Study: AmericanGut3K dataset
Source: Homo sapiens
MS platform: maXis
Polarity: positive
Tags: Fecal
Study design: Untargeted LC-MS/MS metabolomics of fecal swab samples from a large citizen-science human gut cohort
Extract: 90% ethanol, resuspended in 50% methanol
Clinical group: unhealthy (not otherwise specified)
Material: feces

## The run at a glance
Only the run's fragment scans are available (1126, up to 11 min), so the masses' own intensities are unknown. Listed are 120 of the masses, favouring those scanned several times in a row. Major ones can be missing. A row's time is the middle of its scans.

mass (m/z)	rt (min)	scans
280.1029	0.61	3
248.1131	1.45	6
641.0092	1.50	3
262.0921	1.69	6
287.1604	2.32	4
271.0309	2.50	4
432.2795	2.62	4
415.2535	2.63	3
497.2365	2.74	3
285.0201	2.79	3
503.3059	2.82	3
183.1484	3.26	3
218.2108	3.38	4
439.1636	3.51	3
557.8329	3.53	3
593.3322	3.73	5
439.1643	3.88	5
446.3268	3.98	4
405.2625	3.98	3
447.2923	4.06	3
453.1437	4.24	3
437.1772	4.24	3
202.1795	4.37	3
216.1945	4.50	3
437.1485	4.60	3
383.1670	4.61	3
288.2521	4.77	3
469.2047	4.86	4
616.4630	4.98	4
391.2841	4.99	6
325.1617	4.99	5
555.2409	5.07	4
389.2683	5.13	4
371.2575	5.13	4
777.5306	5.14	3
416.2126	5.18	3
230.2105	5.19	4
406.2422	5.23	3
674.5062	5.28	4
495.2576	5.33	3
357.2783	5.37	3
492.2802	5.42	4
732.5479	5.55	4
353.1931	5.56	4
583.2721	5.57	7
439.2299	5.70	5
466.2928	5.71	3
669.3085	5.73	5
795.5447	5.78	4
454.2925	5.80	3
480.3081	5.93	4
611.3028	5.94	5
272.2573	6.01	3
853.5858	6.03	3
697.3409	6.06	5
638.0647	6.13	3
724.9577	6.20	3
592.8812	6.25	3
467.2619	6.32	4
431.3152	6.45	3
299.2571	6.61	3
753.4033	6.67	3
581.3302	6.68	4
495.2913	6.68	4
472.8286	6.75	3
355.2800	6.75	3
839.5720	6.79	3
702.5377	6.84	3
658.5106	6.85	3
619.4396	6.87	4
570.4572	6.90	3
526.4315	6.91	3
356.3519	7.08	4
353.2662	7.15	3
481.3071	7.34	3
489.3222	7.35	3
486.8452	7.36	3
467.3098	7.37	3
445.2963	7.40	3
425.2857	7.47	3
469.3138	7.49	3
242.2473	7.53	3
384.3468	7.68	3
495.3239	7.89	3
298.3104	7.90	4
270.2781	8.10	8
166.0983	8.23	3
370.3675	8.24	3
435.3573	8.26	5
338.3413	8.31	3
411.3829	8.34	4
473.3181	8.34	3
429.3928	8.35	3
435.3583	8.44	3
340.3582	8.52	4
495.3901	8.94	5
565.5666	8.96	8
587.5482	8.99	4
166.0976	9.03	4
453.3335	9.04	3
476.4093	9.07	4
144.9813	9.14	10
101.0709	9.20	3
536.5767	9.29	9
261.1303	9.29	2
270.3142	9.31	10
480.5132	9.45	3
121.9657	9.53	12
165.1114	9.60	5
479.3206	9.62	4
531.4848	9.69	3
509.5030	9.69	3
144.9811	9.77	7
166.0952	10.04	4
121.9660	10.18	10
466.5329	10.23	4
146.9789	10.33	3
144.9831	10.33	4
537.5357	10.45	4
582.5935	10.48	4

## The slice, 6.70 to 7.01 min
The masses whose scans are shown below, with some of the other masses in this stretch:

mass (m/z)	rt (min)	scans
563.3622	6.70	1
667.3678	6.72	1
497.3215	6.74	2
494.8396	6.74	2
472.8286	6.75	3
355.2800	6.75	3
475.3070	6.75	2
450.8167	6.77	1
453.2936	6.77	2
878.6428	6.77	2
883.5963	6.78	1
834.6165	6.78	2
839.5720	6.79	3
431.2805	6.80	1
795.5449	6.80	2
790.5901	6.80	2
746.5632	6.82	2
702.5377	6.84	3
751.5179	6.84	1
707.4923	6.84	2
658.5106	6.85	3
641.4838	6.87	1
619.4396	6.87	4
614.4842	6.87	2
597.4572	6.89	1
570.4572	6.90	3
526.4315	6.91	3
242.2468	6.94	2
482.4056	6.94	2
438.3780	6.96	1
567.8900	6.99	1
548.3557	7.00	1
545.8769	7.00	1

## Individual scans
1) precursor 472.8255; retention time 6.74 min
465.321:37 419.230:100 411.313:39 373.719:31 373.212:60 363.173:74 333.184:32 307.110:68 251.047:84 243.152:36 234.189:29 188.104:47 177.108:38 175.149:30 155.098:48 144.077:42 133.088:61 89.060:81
Fragments with one fitting formula: 89.060 C4H9O2+.

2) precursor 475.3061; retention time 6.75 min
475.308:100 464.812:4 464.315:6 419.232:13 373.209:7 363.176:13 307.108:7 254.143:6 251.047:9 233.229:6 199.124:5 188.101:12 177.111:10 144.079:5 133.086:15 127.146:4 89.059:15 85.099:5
Fragments with one fitting formula: 89.059 C4H9O2+.

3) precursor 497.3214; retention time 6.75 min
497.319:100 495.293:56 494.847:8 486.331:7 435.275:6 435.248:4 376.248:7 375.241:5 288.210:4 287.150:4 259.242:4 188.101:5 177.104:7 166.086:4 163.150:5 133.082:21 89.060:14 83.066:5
Fragments with one fitting formula: 89.060 C4H9O2+.

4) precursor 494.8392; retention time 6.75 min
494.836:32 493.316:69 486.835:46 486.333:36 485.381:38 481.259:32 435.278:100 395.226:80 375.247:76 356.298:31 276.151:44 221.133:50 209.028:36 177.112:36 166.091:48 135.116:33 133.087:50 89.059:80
Fragments with one fitting formula: 135.116 C10H15+, 89.059 C4H9O2+.

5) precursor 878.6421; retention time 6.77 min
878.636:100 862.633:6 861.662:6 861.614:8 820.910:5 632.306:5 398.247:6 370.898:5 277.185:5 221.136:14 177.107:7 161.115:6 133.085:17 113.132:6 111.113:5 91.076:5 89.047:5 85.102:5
Tentative composition C43H92NO16+. A better scan would help confirm this.

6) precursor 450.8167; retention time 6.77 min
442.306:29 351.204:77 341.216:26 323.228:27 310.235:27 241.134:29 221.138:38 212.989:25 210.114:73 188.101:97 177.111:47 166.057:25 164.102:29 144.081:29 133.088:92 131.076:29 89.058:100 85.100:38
Fragments with one fitting formula: 144.081 C10H10N+.

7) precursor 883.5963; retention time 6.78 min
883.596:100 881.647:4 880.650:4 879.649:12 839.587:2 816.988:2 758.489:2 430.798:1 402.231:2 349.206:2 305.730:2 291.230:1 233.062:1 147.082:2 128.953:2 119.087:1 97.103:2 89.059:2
Tentative composition C43H88NaO16+. This ion alone may not settle the call.

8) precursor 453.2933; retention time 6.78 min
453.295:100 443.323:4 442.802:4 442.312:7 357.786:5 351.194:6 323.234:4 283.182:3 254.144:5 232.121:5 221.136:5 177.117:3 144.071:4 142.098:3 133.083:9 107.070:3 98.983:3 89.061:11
Fragments with one fitting formula: 107.070 C4H11O3+.

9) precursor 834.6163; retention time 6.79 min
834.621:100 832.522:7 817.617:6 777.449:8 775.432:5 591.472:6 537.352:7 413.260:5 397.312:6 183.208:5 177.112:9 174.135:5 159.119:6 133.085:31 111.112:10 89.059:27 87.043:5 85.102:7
Fragments with one fitting formula: 89.059 C4H9O2+, 87.043 C4H7O2+.

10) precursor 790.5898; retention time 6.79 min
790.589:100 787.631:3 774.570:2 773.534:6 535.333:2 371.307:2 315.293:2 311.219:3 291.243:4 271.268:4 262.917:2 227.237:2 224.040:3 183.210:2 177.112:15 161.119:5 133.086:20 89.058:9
Tentative composition C39H84NO14+.
Peaks:
  133.086 C6H13O3+
  161.119 C11H15N+•
  177.112 C8H17O4+
  183.210 C13H27+
  224.040 C6H10NO8+
  227.237 C15H31O+
  315.293 C22H37N+•
  790.589 C39H84NO14+ (precursor)

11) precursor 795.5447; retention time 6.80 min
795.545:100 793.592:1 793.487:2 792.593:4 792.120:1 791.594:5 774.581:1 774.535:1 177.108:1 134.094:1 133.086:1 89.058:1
Tentative composition C39H80NaO14+. This ion alone may not settle the call.

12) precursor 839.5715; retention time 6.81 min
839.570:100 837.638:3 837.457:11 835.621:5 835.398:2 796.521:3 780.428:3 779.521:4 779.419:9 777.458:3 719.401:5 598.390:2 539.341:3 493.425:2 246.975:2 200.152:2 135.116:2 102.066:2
Tentative composition C41H84NaO15+. This ion alone may not settle the call.

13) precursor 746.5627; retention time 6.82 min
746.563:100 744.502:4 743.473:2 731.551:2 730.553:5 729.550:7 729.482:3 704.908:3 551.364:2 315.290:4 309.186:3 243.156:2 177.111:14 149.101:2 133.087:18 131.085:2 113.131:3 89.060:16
C37H80NO13+; most likely C37H76O13 as [M+NH4]+. No structure assigned.

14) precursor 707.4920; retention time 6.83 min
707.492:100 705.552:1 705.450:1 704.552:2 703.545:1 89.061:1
Tentative composition C35H72NaO12+. This ion alone may not settle the call.

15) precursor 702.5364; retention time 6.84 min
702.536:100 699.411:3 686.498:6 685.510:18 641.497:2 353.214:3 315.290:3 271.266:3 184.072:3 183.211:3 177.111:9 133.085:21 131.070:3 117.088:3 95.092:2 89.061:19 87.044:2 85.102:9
Tentatively CCCCCCCCCCCCCOCCOCCOCCOCCOCCOCCOCCOCCOCCOCCOCCO or a related isomer (C35H72O12, [M+NH4]+).
Peaks:
  85.102 C6H13+
  87.044 C4H7O2+
  131.070 C6H11O3+
  133.085 C6H13O3+
  177.111 C8H17O4+
  183.211 C13H27+
  315.290 C19H39O3+
  685.510 C35H73O12+ loss of NH3
  702.536 C35H76NO12+ (precursor)
Ranked candidates for C35H72O12 [M+NH4]+:
  CCCCCCCCCCCCCOCCOCCOCCOCCOCCOCCOCCOCCOCCOCCOCCO: 0.41
  CC(C)CCCCCCCCCCOCCOCCOCCOCCOCCOCCOCCOCCOCCOCCOCCO: 0.07
  not listed: 0.52

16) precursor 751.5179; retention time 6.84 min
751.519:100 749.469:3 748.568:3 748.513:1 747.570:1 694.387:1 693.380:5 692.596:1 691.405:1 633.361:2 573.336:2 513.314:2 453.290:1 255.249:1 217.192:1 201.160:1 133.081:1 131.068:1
Appears at about the same time as scan 13, and together they fit one molecule, C37H76O13, as [M+NH4]+ there and [M+Na]+ here. So this ion is probably C37H76NaO13+.

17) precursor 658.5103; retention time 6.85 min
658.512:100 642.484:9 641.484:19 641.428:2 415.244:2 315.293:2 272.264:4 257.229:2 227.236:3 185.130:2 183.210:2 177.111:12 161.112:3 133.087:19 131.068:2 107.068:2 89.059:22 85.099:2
Tentatively C13-Alcohol-10-ethoxylate, CCCCCCCCCCCCCOCCOCCOCCOCCOCCOCCOCCOCCOCCOCCO or a related isomer (C33H68O11, [M+NH4]+). Likely class: Organooxygen compounds.
Peaks:
  89.059 C4H9O2+
  133.087 C6H13O3+
  177.111 C8H17O4+
  183.210 C13H27+
  227.236 C15H31O+
  641.484 C33H69O11+ loss of NH3
  658.512 C33H72NO11+ (precursor)
Ranked candidates for C33H68O11 [M+NH4]+:
  C13-Alcohol-10-ethoxylate, CCCCCCCCCCCCCOCCOCCOCCOCCOCCOCCOCCOCCOCCOCCO: 0.40
  CC(C)CCCCCCCCCCOCCOCCOCCOCCOCCOCCOCCOCCOCCOCCO: 0.07
  not listed: 0.53

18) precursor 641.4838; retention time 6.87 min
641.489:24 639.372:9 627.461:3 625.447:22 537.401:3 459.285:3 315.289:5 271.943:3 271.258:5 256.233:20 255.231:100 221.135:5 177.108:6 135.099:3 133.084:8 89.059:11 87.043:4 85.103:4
Comes out with scan 17, and the two masses fit one molecule, C33H68O11, as [M+NH4]+ there and [M+H]+ here. That would make the ion C33H69O11+.
Peaks:
  87.043 C4H7O2+
  89.059 C4H9O2+
  255.231 C16H31O2+
  315.289 C19H39O3+
  625.447 C32H65O11+ loss of CH4
  641.489 C33H69O11+ (precursor)
Ranked candidates for C33H68O11 [M+H]+:
  C13-Alcohol-10-ethoxylate, CCCCCCCCCCCCCOCCOCCOCCOCCOCCOCCOCCOCCOCCOCCO: 0.30
  CC(C)CCCCCCCCCCOCCOCCOCCOCCOCCOCCOCCOCCOCCOCCO: 0.03
  not listed: 0.67

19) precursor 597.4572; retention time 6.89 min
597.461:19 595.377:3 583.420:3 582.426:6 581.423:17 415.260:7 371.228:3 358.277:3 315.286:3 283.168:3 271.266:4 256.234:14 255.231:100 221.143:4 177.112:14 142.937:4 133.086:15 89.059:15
Tentative composition C31H65O10+.
Peaks:
  89.059 C4H9O2+
  133.086 C6H13O3+
  177.112 C8H17O4+
  255.231 C16H31O2+
  581.423 C30H61O10+ loss of CH4
  597.461 C31H65O10+ (precursor)
Ranked candidates for C31H64O10 [M+H]+:
  CCCCCCCCCCCCCOCCOCCOCCOCCOCCOCCOCCOCCOCCO: 0.42
  not listed: 0.58

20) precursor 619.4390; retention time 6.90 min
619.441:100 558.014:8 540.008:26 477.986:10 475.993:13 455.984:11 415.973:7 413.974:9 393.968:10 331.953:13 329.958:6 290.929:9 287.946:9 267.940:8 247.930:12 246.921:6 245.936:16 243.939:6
Ion formula C31H64NaO10+; adduct and structure open. This ion alone may not settle the call. Some main peaks are unassigned, so the spectrum may be mixed.

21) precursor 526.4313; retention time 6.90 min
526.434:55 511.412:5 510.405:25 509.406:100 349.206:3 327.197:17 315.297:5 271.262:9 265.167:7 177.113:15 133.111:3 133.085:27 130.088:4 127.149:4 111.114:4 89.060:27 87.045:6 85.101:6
C27H60NO8+; most likely C27H56O8 as [M+NH4]+. No structure assigned.
Peaks:
  85.101 C6H13+
  271.262 C17H35O2+
  509.406 C27H57O8+ loss of NH3
  526.434 C27H60NO8+ (precursor)
Ranked candidates for C27H56O8 [M+NH4]+:
  CCCCCCCCCCCCCOCCOCCOCCOCCOCCOCCOCCO: 0.23
  CC(C)CCCCCCCCCCOCCOCCOCCOCCOCCOCCOCCO: 0.16
  not listed: 0.61

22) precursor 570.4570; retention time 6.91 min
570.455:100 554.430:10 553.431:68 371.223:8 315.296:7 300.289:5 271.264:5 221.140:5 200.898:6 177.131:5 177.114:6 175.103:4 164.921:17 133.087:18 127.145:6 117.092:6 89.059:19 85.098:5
C29H64NO9+; most likely C29H60O9 as [M+NH4]+. No structure assigned. A better scan would help confirm this.
Peaks:
  89.059 C4H9O2+
  117.092 C6H13O2+
  133.087 C6H13O3+
  271.264 C17H35O2+
  300.289 C18H38NO2+
  553.431 C29H61O9+ loss of NH3
  570.455 C29H64NO9+ (precursor)
Ranked candidates for C29H60O9 [M+NH4]+:
  CCCCCCCCCCCCCOCCOCCOCCOCCOCCOCCOCCOCCO: 0.27
  CC(C)CCCCCCCCCCOCCOCCOCCOCCOCCOCCOCCOCCO: 0.06
  not listed: 0.67

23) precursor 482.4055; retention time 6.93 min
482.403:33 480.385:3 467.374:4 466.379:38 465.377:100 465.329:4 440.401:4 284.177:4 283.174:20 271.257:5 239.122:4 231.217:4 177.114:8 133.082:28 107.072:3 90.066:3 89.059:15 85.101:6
Tentative composition C25H56NO7+. This ion alone may not settle the call.
Peaks:
  85.101 C6H13+
  283.174 C12H27O7+ loss of C13H29N
  465.377 C25H53O7+ loss of NH3
  482.403 C25H56NO7+ (precursor)

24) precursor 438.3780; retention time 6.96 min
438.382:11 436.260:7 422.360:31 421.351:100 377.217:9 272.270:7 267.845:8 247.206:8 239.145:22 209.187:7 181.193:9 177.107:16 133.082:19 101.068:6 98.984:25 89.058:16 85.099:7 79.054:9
Tentative composition C23H52NO6+. This ion alone may not settle the call.

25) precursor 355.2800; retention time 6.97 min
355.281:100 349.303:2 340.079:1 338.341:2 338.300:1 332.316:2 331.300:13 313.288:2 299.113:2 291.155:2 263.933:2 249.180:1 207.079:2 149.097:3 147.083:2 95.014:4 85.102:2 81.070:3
Tentative composition C19H40NaO4+. This ion alone may not settle the call.

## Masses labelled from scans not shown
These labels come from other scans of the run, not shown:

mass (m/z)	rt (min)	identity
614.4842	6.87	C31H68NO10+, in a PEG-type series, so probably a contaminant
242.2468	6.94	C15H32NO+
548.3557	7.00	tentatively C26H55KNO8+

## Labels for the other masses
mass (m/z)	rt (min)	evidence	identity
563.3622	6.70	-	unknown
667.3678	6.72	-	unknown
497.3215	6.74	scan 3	unknown
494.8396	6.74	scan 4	unknown
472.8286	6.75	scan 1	unknown
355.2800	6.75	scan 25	tentatively C19H40NaO4+
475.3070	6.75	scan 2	unknown
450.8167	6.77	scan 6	unknown
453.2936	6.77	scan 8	unknown
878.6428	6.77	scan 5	tentatively C43H92NO16+, in a PEG-type series, so probably a contaminant
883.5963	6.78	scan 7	tentatively C43H88NaO16+
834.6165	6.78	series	likely a PEG-type polymer or detergent, one of a series 44.026 Da apart in neutral mass
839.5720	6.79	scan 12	tentatively C41H84NaO15+
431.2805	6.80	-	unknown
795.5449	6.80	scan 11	tentatively C39H80NaO14+
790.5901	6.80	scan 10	tentatively C39H84NO14+, in a PEG-type series, so probably a contaminant
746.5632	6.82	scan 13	probably C37H76O13 [M+NH4]+, in a PEG-type series, so probably a contaminant
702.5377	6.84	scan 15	tentatively CCCCCCCCCCCCCOCCOCCOCCOCCOCCOCCOCCOCCOCCOCCOCCO or an isomer, C35H72O12 [M+NH4]+, usually a lab contaminant
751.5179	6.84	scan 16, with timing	probably [M+Na]+ of the molecule that gives 746.5632 (C37H76O13), in a PEG-type series, so probably a contaminant
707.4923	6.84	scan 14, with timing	probably [M+Na]+ of the molecule that gives 702.5377 (C35H72O12), usually a lab contaminant
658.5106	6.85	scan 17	tentatively C13-Alcohol-10-ethoxylate or an isomer, C33H68O11 [M+NH4]+, usually a lab contaminant
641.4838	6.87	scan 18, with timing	probably [M+H]+ of the molecule that gives 658.5106 (tentatively C13-Alcohol-10-ethoxylate or an isomer), usually a lab contaminant
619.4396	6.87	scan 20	probably C31H64NaO10+ (the spectrum may be mixed)
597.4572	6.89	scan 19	tentatively C31H65O10+
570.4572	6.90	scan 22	probably C29H60O9 [M+NH4]+, in a PEG-type series, so probably a contaminant
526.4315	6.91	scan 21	probably C27H56O8 [M+NH4]+, in a PEG-type series, so probably a contaminant
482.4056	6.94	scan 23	tentatively C25H56NO7+, in a PEG-type series, so probably a contaminant
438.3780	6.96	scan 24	tentatively C23H52NO6+, in a PEG-type series, so probably a contaminant
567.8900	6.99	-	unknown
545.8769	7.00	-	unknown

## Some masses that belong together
- At 6.82 min, 2 masses probably come from one molecule, C37H76O13, in a PEG-type series, so probably a contaminant: 746.5632 [M+NH4]+ and 751.5179 [M+Na]+.
- At 6.84 min, 2 masses probably come from one molecule, tentatively CCCCCCCCCCCCCOCCOCCOCCOCCOCCOCCOCCOCCOCCOCCOCCO or an isomer (C35H72O12), usually a lab contaminant: 702.5377 [M+NH4]+ and 707.4923 [M+Na]+.
- At 6.85 min, 2 masses probably come from one molecule, tentatively C13-Alcohol-10-ethoxylate or an isomer (C33H68O11), usually a lab contaminant: 658.5106 [M+NH4]+ and 641.4838 [M+H]+.